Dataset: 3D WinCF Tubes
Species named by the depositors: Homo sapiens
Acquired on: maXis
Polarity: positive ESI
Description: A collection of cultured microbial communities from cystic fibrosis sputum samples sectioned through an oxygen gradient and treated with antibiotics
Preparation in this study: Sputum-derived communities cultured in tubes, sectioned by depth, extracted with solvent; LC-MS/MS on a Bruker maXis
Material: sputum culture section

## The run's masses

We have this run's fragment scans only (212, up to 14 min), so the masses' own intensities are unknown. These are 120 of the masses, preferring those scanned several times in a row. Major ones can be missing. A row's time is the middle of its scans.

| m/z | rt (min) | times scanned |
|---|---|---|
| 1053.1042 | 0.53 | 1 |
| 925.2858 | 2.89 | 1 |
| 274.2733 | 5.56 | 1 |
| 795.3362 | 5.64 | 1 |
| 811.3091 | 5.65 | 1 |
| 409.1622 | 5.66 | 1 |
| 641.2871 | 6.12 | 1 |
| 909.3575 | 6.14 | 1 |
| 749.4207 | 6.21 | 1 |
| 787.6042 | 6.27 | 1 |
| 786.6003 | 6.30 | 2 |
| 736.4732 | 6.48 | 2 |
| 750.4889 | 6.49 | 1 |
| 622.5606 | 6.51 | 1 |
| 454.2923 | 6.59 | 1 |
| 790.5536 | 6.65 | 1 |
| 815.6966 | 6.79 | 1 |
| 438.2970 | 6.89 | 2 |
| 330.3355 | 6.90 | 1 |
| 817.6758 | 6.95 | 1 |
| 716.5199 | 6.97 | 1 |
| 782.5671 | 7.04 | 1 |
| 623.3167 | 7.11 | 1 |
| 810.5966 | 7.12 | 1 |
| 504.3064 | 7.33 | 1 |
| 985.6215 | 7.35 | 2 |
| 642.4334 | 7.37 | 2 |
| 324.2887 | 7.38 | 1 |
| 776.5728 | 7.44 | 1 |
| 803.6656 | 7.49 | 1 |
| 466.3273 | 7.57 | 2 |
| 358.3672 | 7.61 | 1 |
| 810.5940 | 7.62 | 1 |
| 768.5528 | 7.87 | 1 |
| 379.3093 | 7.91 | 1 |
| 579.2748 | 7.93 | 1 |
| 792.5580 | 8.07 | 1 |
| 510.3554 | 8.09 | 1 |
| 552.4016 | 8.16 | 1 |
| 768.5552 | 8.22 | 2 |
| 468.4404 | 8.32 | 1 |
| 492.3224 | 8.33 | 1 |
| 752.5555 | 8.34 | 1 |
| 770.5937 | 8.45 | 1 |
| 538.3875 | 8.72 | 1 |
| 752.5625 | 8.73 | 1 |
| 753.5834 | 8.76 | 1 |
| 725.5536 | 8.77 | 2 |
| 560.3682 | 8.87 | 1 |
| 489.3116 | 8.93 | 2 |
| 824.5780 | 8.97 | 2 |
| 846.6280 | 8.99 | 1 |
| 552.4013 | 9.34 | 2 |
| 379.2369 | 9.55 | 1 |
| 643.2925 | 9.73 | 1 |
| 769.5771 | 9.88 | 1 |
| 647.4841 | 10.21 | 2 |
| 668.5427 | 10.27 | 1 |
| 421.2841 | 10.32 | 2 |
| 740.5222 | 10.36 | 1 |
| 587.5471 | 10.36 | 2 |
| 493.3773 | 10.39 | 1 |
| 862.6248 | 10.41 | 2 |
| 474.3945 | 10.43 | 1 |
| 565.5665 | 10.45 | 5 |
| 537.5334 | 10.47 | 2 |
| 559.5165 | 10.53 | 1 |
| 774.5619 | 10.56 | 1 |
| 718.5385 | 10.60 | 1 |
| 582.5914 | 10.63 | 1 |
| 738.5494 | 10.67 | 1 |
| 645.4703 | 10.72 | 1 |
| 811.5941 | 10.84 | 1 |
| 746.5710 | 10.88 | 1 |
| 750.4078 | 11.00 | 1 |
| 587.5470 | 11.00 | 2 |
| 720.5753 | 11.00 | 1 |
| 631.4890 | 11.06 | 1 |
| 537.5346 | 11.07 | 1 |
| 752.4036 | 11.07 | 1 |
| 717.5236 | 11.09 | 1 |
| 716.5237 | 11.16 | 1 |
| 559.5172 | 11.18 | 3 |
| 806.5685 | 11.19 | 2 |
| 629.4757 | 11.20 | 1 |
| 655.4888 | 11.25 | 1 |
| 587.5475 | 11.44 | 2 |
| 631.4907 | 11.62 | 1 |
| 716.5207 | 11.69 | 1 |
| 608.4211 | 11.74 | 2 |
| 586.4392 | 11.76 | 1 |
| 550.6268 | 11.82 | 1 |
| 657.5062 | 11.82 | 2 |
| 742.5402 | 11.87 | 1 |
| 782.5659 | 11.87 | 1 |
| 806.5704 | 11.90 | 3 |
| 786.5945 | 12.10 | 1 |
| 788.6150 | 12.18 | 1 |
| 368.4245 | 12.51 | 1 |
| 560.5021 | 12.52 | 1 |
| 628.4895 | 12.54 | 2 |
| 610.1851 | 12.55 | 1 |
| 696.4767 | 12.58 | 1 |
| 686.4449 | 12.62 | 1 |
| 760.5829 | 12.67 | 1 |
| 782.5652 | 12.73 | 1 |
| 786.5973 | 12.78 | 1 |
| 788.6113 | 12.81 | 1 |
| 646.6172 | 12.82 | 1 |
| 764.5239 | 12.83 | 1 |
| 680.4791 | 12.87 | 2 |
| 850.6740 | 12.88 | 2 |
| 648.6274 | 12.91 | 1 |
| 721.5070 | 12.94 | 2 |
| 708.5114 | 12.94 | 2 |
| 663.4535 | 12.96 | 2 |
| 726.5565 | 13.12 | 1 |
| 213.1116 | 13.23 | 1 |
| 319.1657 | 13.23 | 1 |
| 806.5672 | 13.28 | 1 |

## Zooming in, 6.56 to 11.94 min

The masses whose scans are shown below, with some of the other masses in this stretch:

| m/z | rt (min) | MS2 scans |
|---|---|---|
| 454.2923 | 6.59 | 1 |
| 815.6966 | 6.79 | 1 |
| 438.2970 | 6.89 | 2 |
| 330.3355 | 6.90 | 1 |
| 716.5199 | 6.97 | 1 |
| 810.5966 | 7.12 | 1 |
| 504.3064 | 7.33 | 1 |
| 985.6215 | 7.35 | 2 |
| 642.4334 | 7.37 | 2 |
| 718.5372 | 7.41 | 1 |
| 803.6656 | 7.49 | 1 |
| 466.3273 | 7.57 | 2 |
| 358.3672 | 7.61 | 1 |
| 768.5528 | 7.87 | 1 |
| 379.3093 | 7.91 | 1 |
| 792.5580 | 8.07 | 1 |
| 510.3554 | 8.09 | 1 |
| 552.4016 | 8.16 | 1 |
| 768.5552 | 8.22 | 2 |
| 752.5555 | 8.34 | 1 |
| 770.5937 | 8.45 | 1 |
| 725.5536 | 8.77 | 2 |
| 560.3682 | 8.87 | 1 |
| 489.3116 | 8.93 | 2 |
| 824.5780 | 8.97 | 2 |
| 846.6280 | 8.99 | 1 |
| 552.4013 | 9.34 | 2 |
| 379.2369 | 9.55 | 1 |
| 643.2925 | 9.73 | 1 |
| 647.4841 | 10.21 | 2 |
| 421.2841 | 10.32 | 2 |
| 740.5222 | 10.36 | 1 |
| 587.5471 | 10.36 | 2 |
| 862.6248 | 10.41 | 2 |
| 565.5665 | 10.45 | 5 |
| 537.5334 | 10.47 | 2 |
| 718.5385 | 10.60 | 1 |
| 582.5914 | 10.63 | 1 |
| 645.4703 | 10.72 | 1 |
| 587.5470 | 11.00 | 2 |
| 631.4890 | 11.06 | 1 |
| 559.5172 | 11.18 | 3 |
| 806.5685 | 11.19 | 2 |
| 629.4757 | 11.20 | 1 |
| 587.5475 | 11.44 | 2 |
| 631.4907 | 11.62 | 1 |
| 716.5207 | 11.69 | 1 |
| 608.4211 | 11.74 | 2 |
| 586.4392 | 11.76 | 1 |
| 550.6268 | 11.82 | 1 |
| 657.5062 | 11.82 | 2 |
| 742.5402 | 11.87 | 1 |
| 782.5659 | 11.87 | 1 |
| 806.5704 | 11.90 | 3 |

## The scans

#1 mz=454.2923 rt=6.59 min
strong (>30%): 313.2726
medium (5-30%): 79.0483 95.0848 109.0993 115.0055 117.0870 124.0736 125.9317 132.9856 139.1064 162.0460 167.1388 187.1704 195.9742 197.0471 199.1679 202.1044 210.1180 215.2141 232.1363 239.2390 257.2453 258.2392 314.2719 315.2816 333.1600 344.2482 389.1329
Fragments are those of a lysophosphatidylethanolamine. Mass fits LPE 16:0, C21H44NO7P, as [M+H]+.
Assigned peaks: 313.2726 C19H37O3+ loss of C2H8NO4P; 257.2453 C16H33O2+ loss of C5H12NO5P; 199.1679 C12H23O2+; 95.0848 C7H11+

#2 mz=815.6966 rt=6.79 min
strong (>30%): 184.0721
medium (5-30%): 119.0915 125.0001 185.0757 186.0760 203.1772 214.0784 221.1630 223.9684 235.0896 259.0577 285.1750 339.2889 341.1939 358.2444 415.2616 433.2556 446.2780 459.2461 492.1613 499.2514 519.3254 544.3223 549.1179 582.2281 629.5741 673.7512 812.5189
SM 42:1;O2, C47H95N2O6P, [M+H]+; sphingomyelin by its class-specific fragments. Only the total of carbons and double bonds is known.
Assigned peaks: 221.1630 C13H21N2O+; 203.1772 C15H23+; 125.0001 C2H6O4P+

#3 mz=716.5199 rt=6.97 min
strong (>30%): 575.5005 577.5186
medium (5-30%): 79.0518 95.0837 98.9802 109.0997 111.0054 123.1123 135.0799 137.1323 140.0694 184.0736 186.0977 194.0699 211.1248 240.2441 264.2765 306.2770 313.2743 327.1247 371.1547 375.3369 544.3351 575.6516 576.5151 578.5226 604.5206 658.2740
Ion formula C39H75NO8P+; adduct and structure open.
Assigned peaks: 577.5186 C37H69O4+ loss of C2H6NO4P; 575.5005 C37H67O4+ loss of C2H8NO4P; 544.3351 C28H51NO7P+ loss of C11H24O; 313.2743 C19H37O3+; 306.2770 C20H36NO+; 140.0694 C7H10NO2+; 137.1323 C10H17+; 135.0799 C9H11O+; 109.0997 C8H13+

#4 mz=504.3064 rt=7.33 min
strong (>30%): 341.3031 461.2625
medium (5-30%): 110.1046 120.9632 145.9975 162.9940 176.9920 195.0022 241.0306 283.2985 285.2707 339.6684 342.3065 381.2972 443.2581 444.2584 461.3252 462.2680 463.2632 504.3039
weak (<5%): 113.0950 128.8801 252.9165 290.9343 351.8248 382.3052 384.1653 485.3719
Level 3: C23H48NO7P | [M+Na]+ | LPE 18:0 or isomer. The spectrum gives chain length, not branching or attachment site.
Assigned peaks: 504.3039 C23H48NNaO7P+ precursor; 461.2625 C21H43NaO7P+ loss of C2H5N; 381.2972 C21H42NaO4+ loss of C2H6NO3P; 341.3031 C21H41O3+ loss of C2H7NNaO4P; 195.0022 C3H9NaO6P+; 176.9920 C3H7NaO5P+; 145.9975 C2H6NNaO3P+

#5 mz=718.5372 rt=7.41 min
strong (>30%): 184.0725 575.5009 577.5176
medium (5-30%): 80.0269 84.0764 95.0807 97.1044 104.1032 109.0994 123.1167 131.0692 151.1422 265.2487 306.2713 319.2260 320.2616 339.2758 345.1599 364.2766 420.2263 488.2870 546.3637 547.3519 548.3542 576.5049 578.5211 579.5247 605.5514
Ion formula C39H77NO8P+; adduct and structure open.
Assigned peaks: 578.5211 C33H73NO4P+ loss of C6H4O4; 577.5176 C37H69O4+ loss of C2H8NO4P; 575.5009 C37H67O4+; 319.2260 C20H31O3+; 131.0692 C6H11O3+; 123.1167 C9H15+; 109.0994 C8H13+

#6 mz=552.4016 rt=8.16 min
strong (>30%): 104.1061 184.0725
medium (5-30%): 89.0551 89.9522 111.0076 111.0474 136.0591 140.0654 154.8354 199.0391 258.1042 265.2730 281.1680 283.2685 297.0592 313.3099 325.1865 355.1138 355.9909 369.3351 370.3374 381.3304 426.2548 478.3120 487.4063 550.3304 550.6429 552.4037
LPC 20:0, C28H58NO7P, [M+H]+; lysophosphatidylcholine by its class-specific fragments.
Assigned peaks: 552.4037 C28H59NO7P+ precursor; 369.3351 C23H45O3+ loss of C5H14NO4P; 313.3099 C20H41O2+; 136.0591 C4H10NO4+; 111.0076 C5H3O3+; 104.1061 C5H14NO+

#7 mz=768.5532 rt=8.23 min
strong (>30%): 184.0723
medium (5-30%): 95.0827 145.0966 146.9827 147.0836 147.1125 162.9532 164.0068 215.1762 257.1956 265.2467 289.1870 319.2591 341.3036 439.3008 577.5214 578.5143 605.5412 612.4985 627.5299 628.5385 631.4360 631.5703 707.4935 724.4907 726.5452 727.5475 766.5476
Ion formula C43H79NO8P+; adduct and structure open. Class: Glycerophospholipids.
Assigned peaks: 726.5452 C41H77NO7P+ loss of C2H2O; 724.4907 C40H71NO8P+ loss of C3H8; 707.4935 C41H72O7P+ loss of C2H7NO; 631.4360 C34H64O8P+ loss of C9H15N; 628.5385 C37H75NO4P+ loss of C6H4O4; 627.5299 C41H71O4+ loss of C2H8NO4P; 578.5143 C36H68NO4+ loss of C7H11O4P; 341.3036 C21H41O3+; 146.9827 C4H4O4P+

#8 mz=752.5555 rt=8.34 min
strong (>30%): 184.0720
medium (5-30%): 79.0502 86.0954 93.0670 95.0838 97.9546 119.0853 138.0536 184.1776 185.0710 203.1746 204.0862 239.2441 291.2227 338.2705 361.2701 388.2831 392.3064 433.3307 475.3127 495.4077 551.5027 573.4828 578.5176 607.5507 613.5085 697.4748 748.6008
Best ion formula, uncertain: C43H79NO7P+.
Assigned peaks: 573.4828 C37H65O4+ loss of C6H14NO3P; 551.5027 C35H67O4+; 475.3127 C25H48O6P+; 433.3307 C27H45O4+; 388.2831 C24H38NO3+; 361.2701 C23H37O3+; 338.2705 C20H36NO3+; 138.0536 C7H8NO2+; 119.0853 C9H11+; 95.0838 C7H11+; 86.0954 C5H12N+

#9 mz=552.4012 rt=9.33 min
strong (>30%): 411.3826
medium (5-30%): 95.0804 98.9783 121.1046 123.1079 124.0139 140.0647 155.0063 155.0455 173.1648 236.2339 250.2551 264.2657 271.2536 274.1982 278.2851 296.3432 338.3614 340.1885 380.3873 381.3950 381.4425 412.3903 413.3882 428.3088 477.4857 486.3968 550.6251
Lipid: LPE 23:0 (C28H58NO7P, [M+H]+). The spectrum gives chain length, not branching or attachment site.
Assigned peaks: 428.3088 C20H47NO6P+ loss of C8H12O; 411.3826 C26H51O3+ loss of C2H8NO4P; 381.4425 C27H57+ loss of CH2NO7P; 380.3873 C25H50NO+ loss of C3H9O6P; 340.1885 C14H31NO6P+; 278.2851 C19H36N+; 274.1982 C14H28NO4+; 264.2657 C18H34N+; 155.0455 C4H12O4P+

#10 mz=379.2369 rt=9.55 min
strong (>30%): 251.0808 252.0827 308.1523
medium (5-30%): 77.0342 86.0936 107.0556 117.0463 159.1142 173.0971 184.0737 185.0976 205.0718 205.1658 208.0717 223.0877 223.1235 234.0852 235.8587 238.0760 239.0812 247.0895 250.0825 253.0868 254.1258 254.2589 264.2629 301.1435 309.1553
Ion C24H31N2O2+, likely [M+H]+ of C24H30N2O2; structure open. Class: Anthracenes.
Assigned peaks: 251.0808 C15H11N2O2+ loss of C9H20; 239.0812 C14H11N2O2+ loss of C10H20; 223.1235 C15H15N2+ loss of C9H16O2; 223.0877 C14H11N2O+ loss of C10H20O
Ranked candidates for C24H30N2O2 [M+H]+: 1,4-bis(pentylamino)anthracene-9,10-dione, CCCCCNc1ccc(NCCCCC)c2c1C(=O)c1ccccc1C2=O, p=0.24; CCCCCNc1ccc(NCCC(C)C)c2c1C(=O)c1ccccc1C2=O (in silico), p=0.08; 1,4-bis(3-methylbutylamino)anthracene-9,10-dione, CC(C)CCNc1ccc(NCCC(C)C)c2c1C(=O)c1ccccc1C2=O, p=0.04; something else, p=0.64

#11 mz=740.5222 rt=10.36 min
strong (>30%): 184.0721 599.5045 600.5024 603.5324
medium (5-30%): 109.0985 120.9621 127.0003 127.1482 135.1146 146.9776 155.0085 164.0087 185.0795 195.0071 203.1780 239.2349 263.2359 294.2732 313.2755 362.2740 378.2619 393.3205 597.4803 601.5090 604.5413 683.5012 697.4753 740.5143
Ion formula C41H75NO8P+; adduct and structure open. Class: Glycerophospholipids.
Assigned peaks: 740.5143 C41H75NO8P+ precursor; 697.4753 C39H70O8P+ loss of C2H5N; 683.5012 C39H72O7P+ loss of C2H3NO; 603.5324 C39H71O4+ loss of C2H4NO4P; 599.5045 C39H67O4+ loss of C2H8NO4P; 378.2619 C22H36NO4+; 263.2359 C18H31O+; 239.2349 C16H31O+; 203.1780 C15H23+; 185.0795 C9H13O4+; 164.0087 C4H7NO4P+; 155.0085 C3H8O5P+; 127.1482 C9H19+

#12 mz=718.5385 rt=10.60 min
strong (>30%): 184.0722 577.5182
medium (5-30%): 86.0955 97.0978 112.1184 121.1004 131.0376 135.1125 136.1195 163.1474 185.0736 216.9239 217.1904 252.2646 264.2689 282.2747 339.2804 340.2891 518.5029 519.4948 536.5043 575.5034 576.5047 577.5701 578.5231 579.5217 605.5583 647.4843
Ion formula C39H77NO8P+; adduct and structure open.
Assigned peaks: 578.5231 C33H73NO4P+ loss of C6H4O4; 577.5182 C37H69O4+ loss of C2H8NO4P; 575.5034 C37H67O4+; 536.5043 C34H66NO3+ loss of C5H11O5P; 519.4948 C38H63+; 264.2689 C18H34N+; 163.1474 C12H19+; 121.1004 C9H13+; 86.0955 C5H12N+

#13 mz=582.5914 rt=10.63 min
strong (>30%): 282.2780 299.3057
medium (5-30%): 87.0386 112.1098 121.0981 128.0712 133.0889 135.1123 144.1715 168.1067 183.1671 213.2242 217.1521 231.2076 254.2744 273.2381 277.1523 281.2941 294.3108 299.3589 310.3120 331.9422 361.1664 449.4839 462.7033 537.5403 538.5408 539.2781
Ion formula C36H76N3O2+; adduct and structure open. This ion alone may not settle the call.
Assigned peaks: 449.4839 C30H61N2+ loss of C6H15NO2; 310.3120 C20H40NO+; 299.3057 C18H39N2O+; 282.2780 C18H36NO+; 281.2941 C18H37N2+; 231.2076 C12H27N2O2+; 135.1123 C5H15N2O2+; 128.0712 C6H10NO2+; 121.0981 C4H13N2O2+

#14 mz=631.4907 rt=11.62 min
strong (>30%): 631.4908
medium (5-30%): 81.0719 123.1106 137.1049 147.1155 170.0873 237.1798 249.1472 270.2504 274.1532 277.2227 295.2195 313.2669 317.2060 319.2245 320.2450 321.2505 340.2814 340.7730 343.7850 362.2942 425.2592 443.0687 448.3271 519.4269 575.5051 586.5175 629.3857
Best ion formula, uncertain: C39H67O6+. A better scan would help confirm this.

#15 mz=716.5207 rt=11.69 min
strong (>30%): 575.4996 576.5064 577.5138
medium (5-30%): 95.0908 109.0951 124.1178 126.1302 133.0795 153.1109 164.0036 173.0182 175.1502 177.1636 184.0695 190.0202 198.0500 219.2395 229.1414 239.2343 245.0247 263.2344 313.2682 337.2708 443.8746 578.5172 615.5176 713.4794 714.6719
Ion formula C39H75NO8P+; adduct and structure open.

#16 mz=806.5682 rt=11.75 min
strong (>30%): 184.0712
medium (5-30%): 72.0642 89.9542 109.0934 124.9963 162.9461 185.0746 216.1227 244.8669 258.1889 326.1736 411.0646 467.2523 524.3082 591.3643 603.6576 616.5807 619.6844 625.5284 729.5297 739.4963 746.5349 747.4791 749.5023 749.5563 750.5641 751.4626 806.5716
Probably PC 38:6, C46H80NO8P, as [M+H]+.
Assigned peaks: 806.5716 C46H81NO8P+ precursor; 524.3082 C28H47NO6P+; 467.2523 C25H40O6P+; 216.1227 C10H18NO4+

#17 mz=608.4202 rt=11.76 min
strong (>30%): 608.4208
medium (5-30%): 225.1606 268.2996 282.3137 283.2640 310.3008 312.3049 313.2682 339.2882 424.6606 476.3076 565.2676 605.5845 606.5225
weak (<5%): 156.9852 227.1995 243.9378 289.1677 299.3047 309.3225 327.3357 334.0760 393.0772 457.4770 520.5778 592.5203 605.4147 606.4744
Best ion formula, uncertain: C38H55N3NaO2+. This ion alone may not settle the call.

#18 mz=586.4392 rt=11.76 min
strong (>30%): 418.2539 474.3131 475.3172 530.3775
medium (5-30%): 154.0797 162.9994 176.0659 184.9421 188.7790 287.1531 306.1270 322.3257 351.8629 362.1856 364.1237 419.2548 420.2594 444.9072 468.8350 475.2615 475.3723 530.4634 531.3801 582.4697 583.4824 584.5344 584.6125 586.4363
Best ion formula, uncertain: C38H56N3O2+. A better scan would help confirm this.
Assigned peaks: 586.4363 C38H56N3O2+ precursor; 474.3131 C30H40N3O2+ loss of C8H16; 362.1856 C22H24N3O2+; 306.1270 C23H16N+; 287.1531 C20H19N2+

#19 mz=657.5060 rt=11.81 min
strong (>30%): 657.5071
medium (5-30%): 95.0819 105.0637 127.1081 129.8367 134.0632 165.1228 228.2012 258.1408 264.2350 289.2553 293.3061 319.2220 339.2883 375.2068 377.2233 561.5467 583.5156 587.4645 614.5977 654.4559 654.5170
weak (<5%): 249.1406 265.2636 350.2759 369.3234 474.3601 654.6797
Best ion formula, uncertain: C39H70NaO6+. This ion alone may not settle the call.

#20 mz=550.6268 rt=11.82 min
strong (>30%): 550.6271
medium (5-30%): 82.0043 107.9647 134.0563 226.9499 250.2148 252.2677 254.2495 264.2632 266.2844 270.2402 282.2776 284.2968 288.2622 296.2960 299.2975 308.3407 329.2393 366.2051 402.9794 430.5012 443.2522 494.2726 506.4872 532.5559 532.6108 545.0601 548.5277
Best ion formula, uncertain: C38H80N+. Some main peaks are unassigned, so the spectrum may be mixed.

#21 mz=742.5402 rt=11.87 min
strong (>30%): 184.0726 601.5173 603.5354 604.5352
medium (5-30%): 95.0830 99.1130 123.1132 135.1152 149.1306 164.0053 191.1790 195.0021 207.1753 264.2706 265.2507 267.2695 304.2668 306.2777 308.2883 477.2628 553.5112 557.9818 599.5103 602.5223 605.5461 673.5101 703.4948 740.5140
Best ion formula, uncertain: C41H77NO8P+.
Assigned peaks: 673.5101 C38H74O7P+ loss of C3H3NO; 605.5461 C39H73O4+ loss of C2H4NO4P; 603.5354 C39H71O4+ loss of C2H6NO4P; 601.5173 C39H69O4+ loss of C2H8NO4P; 477.2628 C23H42O8P+; 306.2777 C20H36NO+; 267.2695 C18H35O+; 265.2507 C18H33O+; 207.1753 C14H23O+; 191.1790 C14H23+; 149.1306 C11H17+; 135.1152 C10H15+

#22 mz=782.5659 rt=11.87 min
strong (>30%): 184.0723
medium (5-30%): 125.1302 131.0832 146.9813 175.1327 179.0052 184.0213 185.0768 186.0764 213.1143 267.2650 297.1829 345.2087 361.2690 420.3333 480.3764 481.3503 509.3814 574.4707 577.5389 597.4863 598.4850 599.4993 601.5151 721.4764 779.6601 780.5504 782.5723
Probably PC 36:4, C44H80NO8P, as [M+H]+.
Assigned peaks: 782.5723 C44H81NO8P+ precursor; 601.5151 C39H69O4+ loss of C5H12NO4P; 599.4993 C39H67O4+ loss of C5H14NO4P; 480.3764 C25H55NO5P+; 267.2650 C18H35O+; 175.1327 C9H19O3+

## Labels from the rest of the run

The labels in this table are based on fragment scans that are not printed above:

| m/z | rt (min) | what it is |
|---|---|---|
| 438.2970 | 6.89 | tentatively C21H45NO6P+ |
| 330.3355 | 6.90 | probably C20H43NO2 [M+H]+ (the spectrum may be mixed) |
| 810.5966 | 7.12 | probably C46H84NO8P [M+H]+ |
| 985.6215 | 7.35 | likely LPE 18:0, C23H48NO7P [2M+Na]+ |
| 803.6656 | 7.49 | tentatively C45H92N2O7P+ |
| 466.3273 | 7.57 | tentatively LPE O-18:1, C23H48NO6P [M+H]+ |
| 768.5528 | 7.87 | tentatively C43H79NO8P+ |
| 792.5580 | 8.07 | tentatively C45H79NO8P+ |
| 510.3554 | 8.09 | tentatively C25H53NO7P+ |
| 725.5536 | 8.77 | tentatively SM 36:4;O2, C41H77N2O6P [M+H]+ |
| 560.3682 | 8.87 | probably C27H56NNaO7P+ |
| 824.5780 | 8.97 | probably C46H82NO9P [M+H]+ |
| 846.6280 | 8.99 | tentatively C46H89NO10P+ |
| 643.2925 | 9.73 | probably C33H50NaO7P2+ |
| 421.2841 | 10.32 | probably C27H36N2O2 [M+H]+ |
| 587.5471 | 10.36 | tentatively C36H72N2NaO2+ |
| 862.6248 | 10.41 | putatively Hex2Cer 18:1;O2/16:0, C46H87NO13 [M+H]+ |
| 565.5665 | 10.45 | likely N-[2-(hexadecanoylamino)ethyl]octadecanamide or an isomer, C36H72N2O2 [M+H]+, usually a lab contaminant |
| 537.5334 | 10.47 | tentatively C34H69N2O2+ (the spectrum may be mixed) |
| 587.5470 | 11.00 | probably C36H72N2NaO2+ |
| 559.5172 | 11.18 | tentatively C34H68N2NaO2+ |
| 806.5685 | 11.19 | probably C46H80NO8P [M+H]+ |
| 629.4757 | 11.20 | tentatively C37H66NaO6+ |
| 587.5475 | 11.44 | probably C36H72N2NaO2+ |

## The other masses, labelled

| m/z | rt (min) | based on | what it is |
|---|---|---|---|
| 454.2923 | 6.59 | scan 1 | LPE 16:0, C21H44NO7P [M+H]+ |
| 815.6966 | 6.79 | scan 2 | SM 42:1;O2, C47H95N2O6P [M+H]+ |
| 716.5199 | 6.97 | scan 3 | C39H75NO8P+ |
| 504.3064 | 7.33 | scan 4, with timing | probably [M+Na]+ of the molecule that gives 985.6215 (likely LPE 18:0) |
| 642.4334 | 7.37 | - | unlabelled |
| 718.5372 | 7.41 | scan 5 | C39H77NO8P+ |
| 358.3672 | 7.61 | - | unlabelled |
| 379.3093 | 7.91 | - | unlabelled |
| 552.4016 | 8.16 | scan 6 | LPC 20:0, C28H58NO7P [M+H]+ |
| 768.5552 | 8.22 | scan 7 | C43H79NO8P+ |
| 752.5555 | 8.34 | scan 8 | tentatively C43H79NO7P+ |
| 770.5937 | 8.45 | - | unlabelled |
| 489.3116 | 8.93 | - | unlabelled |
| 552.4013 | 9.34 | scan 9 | LPE 23:0, C28H58NO7P [M+H]+ |
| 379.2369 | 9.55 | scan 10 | probably C24H30N2O2 [M+H]+ |
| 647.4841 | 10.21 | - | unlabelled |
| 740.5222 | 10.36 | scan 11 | C41H75NO8P+ |
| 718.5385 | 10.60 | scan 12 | C39H77NO8P+ |
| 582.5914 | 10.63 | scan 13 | probably C36H76N3O2+ |
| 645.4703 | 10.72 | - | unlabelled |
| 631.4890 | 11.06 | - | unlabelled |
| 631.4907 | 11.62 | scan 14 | tentatively C39H67O6+ |
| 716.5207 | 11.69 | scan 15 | probably C39H75NO8P+ |
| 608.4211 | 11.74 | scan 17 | tentatively C38H55N3NaO2+ |
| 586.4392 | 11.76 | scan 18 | tentatively C38H56N3O2+ |
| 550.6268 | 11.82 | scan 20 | tentatively C38H80N+ (the spectrum may be mixed) |
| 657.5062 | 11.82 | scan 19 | tentatively C39H70NaO6+ |
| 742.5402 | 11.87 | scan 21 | tentatively C41H77NO8P+ |
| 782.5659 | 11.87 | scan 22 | likely PC 36:4, C44H80NO8P [M+H]+ |
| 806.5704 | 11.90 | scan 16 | likely PC 38:6, C46H80NO8P [M+H]+ |

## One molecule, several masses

- At 7.35 min, 2 masses probably come from one molecule, likely LPE 18:0 (C23H48NO7P): 985.6215 [2M+Na]+ and 504.3064 [M+Na]+.